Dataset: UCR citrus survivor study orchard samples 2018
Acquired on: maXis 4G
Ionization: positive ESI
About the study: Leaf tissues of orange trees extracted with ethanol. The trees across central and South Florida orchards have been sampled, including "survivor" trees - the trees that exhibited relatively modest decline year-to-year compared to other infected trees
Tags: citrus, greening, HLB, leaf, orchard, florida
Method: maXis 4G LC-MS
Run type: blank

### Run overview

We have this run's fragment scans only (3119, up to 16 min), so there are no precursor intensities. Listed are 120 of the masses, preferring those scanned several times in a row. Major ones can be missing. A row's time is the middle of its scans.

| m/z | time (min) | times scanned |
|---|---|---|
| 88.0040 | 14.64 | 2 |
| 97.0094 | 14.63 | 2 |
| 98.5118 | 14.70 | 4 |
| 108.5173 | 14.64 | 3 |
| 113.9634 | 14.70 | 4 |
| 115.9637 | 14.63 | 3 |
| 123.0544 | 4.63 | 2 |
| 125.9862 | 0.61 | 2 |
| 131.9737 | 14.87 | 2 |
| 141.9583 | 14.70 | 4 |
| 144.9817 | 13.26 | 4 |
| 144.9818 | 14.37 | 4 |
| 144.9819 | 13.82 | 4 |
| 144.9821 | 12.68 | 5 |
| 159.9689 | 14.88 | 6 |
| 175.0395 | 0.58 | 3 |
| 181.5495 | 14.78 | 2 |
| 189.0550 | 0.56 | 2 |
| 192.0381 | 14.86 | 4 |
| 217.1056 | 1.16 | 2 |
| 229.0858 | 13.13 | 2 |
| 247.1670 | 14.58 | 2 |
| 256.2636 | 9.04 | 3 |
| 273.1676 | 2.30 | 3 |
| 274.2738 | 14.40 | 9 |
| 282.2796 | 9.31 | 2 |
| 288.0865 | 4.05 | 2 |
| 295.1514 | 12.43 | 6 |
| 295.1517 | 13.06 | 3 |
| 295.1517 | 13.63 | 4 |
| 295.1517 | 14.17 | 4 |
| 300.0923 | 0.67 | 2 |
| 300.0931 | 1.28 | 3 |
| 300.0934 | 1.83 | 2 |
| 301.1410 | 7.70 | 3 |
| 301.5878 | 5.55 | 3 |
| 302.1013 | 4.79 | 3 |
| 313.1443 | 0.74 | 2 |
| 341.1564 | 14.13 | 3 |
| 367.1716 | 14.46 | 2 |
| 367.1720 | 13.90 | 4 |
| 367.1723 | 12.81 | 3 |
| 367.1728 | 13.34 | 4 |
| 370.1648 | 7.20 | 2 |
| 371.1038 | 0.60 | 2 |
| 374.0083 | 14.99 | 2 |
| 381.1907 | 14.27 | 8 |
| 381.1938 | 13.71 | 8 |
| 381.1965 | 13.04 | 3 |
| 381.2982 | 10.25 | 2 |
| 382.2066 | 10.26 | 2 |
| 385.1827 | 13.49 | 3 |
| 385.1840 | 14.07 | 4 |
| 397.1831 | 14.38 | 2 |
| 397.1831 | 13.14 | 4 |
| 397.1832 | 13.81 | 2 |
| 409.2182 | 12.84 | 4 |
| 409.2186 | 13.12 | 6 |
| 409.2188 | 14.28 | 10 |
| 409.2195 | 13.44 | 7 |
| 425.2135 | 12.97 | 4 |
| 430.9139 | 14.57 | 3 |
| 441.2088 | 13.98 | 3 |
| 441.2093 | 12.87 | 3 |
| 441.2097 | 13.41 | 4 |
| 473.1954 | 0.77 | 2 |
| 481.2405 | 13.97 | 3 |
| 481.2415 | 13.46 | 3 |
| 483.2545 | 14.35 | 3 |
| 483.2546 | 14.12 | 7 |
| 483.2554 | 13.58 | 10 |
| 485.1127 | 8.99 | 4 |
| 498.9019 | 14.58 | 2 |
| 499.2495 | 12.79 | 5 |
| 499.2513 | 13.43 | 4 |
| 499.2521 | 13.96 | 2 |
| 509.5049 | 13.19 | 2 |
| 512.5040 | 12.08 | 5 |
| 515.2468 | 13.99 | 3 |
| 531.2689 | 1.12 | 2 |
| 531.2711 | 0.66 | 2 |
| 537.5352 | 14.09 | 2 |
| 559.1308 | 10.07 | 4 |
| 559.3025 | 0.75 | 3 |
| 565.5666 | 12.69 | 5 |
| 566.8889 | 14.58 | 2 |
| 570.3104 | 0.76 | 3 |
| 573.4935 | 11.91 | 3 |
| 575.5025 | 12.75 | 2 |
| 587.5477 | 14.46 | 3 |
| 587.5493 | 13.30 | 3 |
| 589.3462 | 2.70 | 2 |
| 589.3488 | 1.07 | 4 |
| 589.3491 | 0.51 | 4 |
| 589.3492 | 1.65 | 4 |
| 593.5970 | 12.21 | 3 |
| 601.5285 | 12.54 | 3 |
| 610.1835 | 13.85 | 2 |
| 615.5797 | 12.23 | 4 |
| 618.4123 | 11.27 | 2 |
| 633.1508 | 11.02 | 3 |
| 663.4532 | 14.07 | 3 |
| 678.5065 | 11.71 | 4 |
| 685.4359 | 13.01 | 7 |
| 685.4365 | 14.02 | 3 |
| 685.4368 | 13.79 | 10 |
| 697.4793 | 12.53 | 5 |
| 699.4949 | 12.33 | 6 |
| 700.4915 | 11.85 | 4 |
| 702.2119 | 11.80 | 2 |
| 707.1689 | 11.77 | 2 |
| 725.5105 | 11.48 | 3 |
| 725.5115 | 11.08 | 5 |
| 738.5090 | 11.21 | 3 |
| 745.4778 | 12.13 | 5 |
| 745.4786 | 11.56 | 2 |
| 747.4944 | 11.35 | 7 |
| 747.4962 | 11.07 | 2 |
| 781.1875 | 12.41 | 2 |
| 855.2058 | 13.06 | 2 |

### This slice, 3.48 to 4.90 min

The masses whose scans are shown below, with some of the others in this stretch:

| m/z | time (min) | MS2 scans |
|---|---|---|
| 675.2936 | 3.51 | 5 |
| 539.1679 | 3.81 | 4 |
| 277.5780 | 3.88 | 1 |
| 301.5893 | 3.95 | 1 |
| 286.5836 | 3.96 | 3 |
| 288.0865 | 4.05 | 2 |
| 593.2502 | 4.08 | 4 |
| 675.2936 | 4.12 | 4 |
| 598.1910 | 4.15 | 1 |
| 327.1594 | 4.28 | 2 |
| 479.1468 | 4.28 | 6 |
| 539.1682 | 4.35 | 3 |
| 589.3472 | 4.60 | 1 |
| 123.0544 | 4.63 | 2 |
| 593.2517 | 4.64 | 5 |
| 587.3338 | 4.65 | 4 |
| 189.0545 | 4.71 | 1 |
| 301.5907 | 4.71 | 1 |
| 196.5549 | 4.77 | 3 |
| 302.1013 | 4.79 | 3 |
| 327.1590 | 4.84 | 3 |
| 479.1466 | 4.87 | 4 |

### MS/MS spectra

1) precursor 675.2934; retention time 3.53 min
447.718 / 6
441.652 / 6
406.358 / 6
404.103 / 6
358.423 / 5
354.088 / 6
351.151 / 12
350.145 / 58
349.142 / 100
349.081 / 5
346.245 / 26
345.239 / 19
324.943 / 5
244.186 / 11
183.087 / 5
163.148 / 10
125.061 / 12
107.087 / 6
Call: The ion is C40H44NaO8+. This ion alone may not settle the call.

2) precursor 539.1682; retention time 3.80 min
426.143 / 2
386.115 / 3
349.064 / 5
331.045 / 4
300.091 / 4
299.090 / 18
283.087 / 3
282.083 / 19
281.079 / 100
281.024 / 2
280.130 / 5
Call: The ion is C30H28NaO8+.
Peaks: m/z 281.079 C15H14NaO4+

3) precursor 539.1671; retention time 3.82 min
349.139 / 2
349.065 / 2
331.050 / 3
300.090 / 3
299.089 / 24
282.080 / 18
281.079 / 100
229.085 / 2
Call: The ion is C30H28NaO8+.
Peaks: m/z 299.089 C15H16NaO5+ | m/z 281.079 C15H14NaO4+

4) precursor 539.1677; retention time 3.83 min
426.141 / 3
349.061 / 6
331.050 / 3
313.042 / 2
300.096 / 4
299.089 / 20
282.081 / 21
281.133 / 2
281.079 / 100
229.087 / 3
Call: The ion is C30H28NaO8+.
Peaks: m/z 299.089 C15H16NaO5+ | m/z 281.079 C15H14NaO4+

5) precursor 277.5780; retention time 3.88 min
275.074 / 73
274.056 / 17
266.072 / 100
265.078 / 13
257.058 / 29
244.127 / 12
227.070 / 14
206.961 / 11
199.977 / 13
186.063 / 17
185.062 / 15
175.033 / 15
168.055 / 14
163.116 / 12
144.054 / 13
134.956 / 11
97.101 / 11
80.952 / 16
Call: No formula scored well. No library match.

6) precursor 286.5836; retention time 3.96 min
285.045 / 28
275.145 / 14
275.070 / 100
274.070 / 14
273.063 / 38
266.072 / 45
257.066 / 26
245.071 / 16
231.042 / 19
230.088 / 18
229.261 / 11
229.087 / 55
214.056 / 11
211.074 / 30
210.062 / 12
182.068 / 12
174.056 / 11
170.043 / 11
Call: No formula scored well. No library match.

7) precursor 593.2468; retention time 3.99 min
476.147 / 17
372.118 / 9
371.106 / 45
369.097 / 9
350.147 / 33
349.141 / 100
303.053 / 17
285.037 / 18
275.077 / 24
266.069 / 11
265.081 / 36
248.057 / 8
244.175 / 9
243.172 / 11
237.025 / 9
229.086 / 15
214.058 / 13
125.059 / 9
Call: Candidate ion formulas, none certain: C30H38N2NaO9+, score 0.14. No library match.

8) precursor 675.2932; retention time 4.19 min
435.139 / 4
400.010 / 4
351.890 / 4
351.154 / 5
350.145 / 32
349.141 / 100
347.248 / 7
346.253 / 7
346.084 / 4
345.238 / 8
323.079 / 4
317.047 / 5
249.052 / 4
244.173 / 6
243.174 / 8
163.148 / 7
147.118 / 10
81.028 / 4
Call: C40H44NaO8+; most likely C20H22O4 as [2M+Na]+. No structure assigned. This ion alone may not settle the call.
Peaks: m/z 349.141 C20H22NaO4+ | m/z 249.052 C14H10NaO3+ | m/z 243.174 C17H23O+ | m/z 163.148 C12H19+ | m/z 147.118 C11H15+

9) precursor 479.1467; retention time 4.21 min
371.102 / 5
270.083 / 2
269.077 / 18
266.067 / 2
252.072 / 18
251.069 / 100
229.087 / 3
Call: The ion is C28H24NaO6+. Class: Coumarins and derivatives.
Peaks: m/z 371.102 C25H16NaO2+ | m/z 269.077 C14H14NaO4+ | m/z 251.069 C14H12NaO3+

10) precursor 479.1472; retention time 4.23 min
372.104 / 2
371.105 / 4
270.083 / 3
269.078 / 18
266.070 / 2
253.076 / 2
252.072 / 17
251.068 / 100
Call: The ion is C28H24NaO6+. Class: Coumarins and derivatives.
Peaks: m/z 269.078 C14H14NaO4+ | m/z 251.068 C14H12NaO3+

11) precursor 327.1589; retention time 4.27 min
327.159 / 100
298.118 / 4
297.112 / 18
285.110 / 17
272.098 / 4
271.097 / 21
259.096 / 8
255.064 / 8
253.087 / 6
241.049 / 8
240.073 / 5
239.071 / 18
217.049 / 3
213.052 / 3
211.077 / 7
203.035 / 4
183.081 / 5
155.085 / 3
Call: C20H23O4+; most likely C20H22O4 as [M+H]+. No structure assigned.
Peaks: m/z 327.159 C20H23O4+ (precursor) | m/z 297.112 C18H17O4+ | m/z 271.097 C16H15O4+ | m/z 259.096 C15H15O4+ | m/z 255.064 C15H11O4+ | m/z 253.087 C16H13O3+ | m/z 241.049 C14H9O4+ | m/z 239.071 C15H11O3+ | m/z 217.049 C12H9O4+ | m/z 203.035 C11H7O4+ | m/z 183.081 C13H11O+ | m/z 155.085 C12H11+
Possible structures for C20H22O4 [M+H]+ (probability): Dentatin, C=CC(C)(C)c1c2c(c(OC)c3ccc(=O)oc13)C=CC(C)(C)O2 (0.29) | C=CC(C)(C)c1c(OC)c2c(c3ccc(=O)oc13)OC(C)(C)C=C2 (0.17) | none of these (0.54)

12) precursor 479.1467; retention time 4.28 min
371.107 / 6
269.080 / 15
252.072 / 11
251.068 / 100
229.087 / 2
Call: The ion is C28H24NaO6+. Class: Coumarins and derivatives.
Peaks: m/z 371.107 C27H15O2+ | m/z 269.080 C16H13O4+ | m/z 251.068 C14H12NaO3+

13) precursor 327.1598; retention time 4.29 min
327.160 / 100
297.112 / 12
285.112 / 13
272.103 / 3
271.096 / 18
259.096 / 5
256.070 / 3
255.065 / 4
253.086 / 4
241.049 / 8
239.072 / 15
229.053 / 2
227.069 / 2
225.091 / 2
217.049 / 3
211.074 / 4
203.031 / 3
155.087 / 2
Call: C20H23O4+; most likely C20H22O4 as [M+H]+. No structure assigned.
Peaks: m/z 327.160 C20H23O4+ (precursor) | m/z 297.112 C18H17O4+ | m/z 285.112 C17H17O4+ | m/z 272.103 C16H16O4+• | m/z 271.096 C16H15O4+ | m/z 259.096 C15H15O4+ | m/z 255.065 C15H11O4+ | m/z 253.086 C16H13O3+ | m/z 241.049 C14H9O4+ | m/z 227.069 C14H11O3+ | m/z 225.091 C15H13O2+ | m/z 217.049 C12H9O4+ | m/z 211.074 C14H11O2+
Possible structures for C20H22O4 [M+H]+ (probability): Dentatin, C=CC(C)(C)c1c2c(c(OC)c3ccc(=O)oc13)C=CC(C)(C)O2 (0.29) | C=CC(C)(C)c1c(OC)c2c(c3ccc(=O)oc13)OC(C)(C)C=C2 (0.17) | none of these (0.54)

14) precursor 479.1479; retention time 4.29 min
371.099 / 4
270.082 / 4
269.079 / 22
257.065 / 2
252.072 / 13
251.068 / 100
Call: The ion is C28H24NaO6+. Class: Coumarins and derivatives.
Peaks: m/z 251.068 C14H12NaO3+

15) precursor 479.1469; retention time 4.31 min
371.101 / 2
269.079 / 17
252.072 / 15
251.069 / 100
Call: The ion is C28H24NaO6+. Class: Coumarins and derivatives.
Peaks: m/z 269.079 C14H14NaO4+

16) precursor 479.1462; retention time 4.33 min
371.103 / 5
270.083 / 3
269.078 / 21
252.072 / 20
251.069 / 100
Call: The ion is C28H24NaO6+. Class: Coumarins and derivatives.
Peaks: m/z 371.103 C25H16NaO2+ | m/z 269.078 C14H14NaO4+

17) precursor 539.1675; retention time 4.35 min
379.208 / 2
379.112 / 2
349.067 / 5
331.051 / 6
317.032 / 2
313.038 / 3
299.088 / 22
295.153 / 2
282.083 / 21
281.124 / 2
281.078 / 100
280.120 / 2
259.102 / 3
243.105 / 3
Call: The ion is C30H28NaO8+.
Peaks: m/z 349.067 C18H14NaO6+ | m/z 299.088 C15H16NaO5+ | m/z 281.078 C15H14NaO4+

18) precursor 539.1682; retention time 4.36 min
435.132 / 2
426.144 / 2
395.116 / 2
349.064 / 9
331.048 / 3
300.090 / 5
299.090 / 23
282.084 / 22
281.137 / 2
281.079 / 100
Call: The ion is C30H28NaO8+.

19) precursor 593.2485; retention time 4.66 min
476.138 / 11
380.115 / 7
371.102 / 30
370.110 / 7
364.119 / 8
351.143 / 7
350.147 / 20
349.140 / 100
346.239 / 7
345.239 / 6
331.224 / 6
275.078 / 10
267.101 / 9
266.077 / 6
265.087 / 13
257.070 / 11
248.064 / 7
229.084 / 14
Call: Level 4: C33H34F2N2O6 | [M+H]+.
Peaks: m/z 476.138 C26H21FN2O6+• | m/z 266.077 C17H10F2N+ | m/z 257.070 C17H9N2O+ | m/z 229.084 C6H14FN2O6+

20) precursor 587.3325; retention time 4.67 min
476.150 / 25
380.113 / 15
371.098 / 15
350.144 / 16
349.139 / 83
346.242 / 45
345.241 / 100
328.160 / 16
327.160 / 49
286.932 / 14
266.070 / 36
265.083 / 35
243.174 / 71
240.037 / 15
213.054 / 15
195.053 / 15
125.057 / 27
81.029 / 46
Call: C35H48NaO6+; most likely C35H48O6 as [M+Na]+. No structure assigned. A better scan would help confirm this.
Peaks: m/z 349.139 C20H22NaO4+ | m/z 327.160 C20H23O4+ | m/z 265.083 C15H14NaO3+ | m/z 243.174 C17H23O+ | m/z 213.054 C13H9O3+ | m/z 125.057 C5H10NaO2+

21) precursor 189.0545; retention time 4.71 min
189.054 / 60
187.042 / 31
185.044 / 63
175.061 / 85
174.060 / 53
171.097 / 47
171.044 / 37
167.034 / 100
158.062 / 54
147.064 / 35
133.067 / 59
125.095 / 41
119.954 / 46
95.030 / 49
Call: Tentative composition C11H9O3+. Much of the strong signal is not assigned to this ion.

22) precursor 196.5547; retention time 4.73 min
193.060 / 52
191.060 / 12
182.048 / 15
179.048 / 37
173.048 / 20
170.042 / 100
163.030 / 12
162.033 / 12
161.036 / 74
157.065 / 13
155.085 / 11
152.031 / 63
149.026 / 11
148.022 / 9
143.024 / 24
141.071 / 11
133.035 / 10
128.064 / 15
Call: No formula scored well. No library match.

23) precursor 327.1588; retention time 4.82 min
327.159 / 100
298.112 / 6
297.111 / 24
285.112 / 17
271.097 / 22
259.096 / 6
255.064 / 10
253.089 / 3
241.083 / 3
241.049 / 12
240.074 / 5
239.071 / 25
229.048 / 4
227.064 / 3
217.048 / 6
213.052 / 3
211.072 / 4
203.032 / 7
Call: C20H23O4+; most likely C20H22O4 as [M+H]+. No structure assigned.
Peaks: m/z 327.159 C20H23O4+ (precursor) | m/z 297.111 C18H17O4+ | m/z 285.112 C17H17O4+ | m/z 271.097 C16H15O4+ | m/z 259.096 C15H15O4+ | m/z 255.064 C15H11O4+ | m/z 241.049 C14H9O4+ | m/z 239.071 C15H11O3+ | m/z 217.048 C12H9O4+
Possible structures for C20H22O4 [M+H]+ (probability): Dentatin, C=CC(C)(C)c1c2c(c(OC)c3ccc(=O)oc13)C=CC(C)(C)O2 (0.29) | C=CC(C)(C)c1c(OC)c2c(c3ccc(=O)oc13)OC(C)(C)C=C2 (0.17) | none of these (0.54)

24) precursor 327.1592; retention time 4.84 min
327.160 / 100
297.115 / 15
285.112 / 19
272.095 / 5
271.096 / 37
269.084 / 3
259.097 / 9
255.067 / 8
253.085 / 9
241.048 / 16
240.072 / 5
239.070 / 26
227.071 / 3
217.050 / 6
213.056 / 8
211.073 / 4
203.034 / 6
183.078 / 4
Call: C20H23O4+; most likely C20H22O4 as [M+H]+. No structure assigned.
Peaks: m/z 327.160 C20H23O4+ (precursor) | m/z 285.112 C17H17O4+ | m/z 271.096 C16H15O4+ | m/z 259.097 C15H15O4+ | m/z 253.085 C16H13O3+ | m/z 239.070 C15H11O3+ | m/z 227.071 C14H11O3+ | m/z 217.050 C12H9O4+ | m/z 203.034 C11H7O4+
Possible structures for C20H22O4 [M+H]+ (probability): Dentatin, C=CC(C)(C)c1c2c(c(OC)c3ccc(=O)oc13)C=CC(C)(C)O2 (0.29) | C=CC(C)(C)c1c(OC)c2c(c3ccc(=O)oc13)OC(C)(C)C=C2 (0.17) | none of these (0.54)

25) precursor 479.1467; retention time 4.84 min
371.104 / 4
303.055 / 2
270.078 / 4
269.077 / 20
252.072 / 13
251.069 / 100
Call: The ion is C28H24NaO6+. Class: Coumarins and derivatives.
Peaks: m/z 269.077 C14H14NaO4+

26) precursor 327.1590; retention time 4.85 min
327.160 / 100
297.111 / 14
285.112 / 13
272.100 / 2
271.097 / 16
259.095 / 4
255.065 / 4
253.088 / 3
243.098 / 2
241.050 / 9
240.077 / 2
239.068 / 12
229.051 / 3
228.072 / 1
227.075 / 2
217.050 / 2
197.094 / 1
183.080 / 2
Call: The ion is C20H23O4+.
Peaks: m/z 327.160 C20H23O4+ (precursor) | m/z 297.111 C18H17O4+ | m/z 285.112 C17H17O4+ | m/z 271.097 C16H15O4+ | m/z 259.095 C15H15O4+ | m/z 255.065 C15H11O4+ | m/z 241.050 C14H9O4+ | m/z 240.077 C15H12O3+• | m/z 217.050 C12H9O4+ | m/z 183.080 C13H11O+

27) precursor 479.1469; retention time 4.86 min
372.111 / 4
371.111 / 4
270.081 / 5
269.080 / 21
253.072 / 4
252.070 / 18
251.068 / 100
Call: The ion is C28H24NaO6+. Class: Coumarins and derivatives.
Peaks: m/z 269.080 C16H13O4+ | m/z 251.068 C14H12NaO3+

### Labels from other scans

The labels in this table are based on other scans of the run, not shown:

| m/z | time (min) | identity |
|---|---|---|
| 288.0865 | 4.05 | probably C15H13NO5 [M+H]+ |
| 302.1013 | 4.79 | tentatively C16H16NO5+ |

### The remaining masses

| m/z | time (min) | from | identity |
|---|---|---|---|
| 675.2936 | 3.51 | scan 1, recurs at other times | probably C40H44NaO8+ (perhaps background, or a peak's tail) |
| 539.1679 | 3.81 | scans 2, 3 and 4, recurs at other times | C30H28NaO8+ (perhaps background, or a peak's tail) |
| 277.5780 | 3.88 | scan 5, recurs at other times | unlabelled (perhaps background, or a peak's tail) |
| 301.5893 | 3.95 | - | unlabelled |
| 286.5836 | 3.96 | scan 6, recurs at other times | unlabelled (perhaps background, or a peak's tail) |
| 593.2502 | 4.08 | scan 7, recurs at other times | unlabelled (perhaps background, or a peak's tail) |
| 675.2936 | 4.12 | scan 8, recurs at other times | probably C20H22O4 [2M+Na]+ (perhaps background, or a peak's tail) |
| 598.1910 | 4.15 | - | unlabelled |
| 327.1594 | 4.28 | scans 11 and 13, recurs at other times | probably C20H22O4 [M+H]+ (perhaps background, or a peak's tail) |
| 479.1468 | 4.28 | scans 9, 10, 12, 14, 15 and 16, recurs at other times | C28H24NaO6+ (perhaps background, or a peak's tail) |
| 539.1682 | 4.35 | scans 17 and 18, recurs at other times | C30H28NaO8+ (perhaps background, or a peak's tail) |
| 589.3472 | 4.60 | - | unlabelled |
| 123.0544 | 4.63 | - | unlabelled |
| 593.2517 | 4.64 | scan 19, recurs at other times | probably C33H34F2N2O6 [M+H]+ (perhaps background, or a peak's tail) |
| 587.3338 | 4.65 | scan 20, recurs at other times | probably C35H48O6 [M+Na]+ (perhaps background, or a peak's tail) |
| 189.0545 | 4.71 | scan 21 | tentatively C11H9O3+ (the spectrum may be mixed) |
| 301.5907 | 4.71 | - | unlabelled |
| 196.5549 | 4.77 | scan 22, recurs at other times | unlabelled (perhaps background, or a peak's tail) |
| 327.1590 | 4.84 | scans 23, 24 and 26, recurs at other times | probably C20H22O4 [M+H]+ (perhaps background, or a peak's tail) |
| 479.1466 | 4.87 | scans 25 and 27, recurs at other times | C28H24NaO6+ (perhaps background, or a peak's tail) |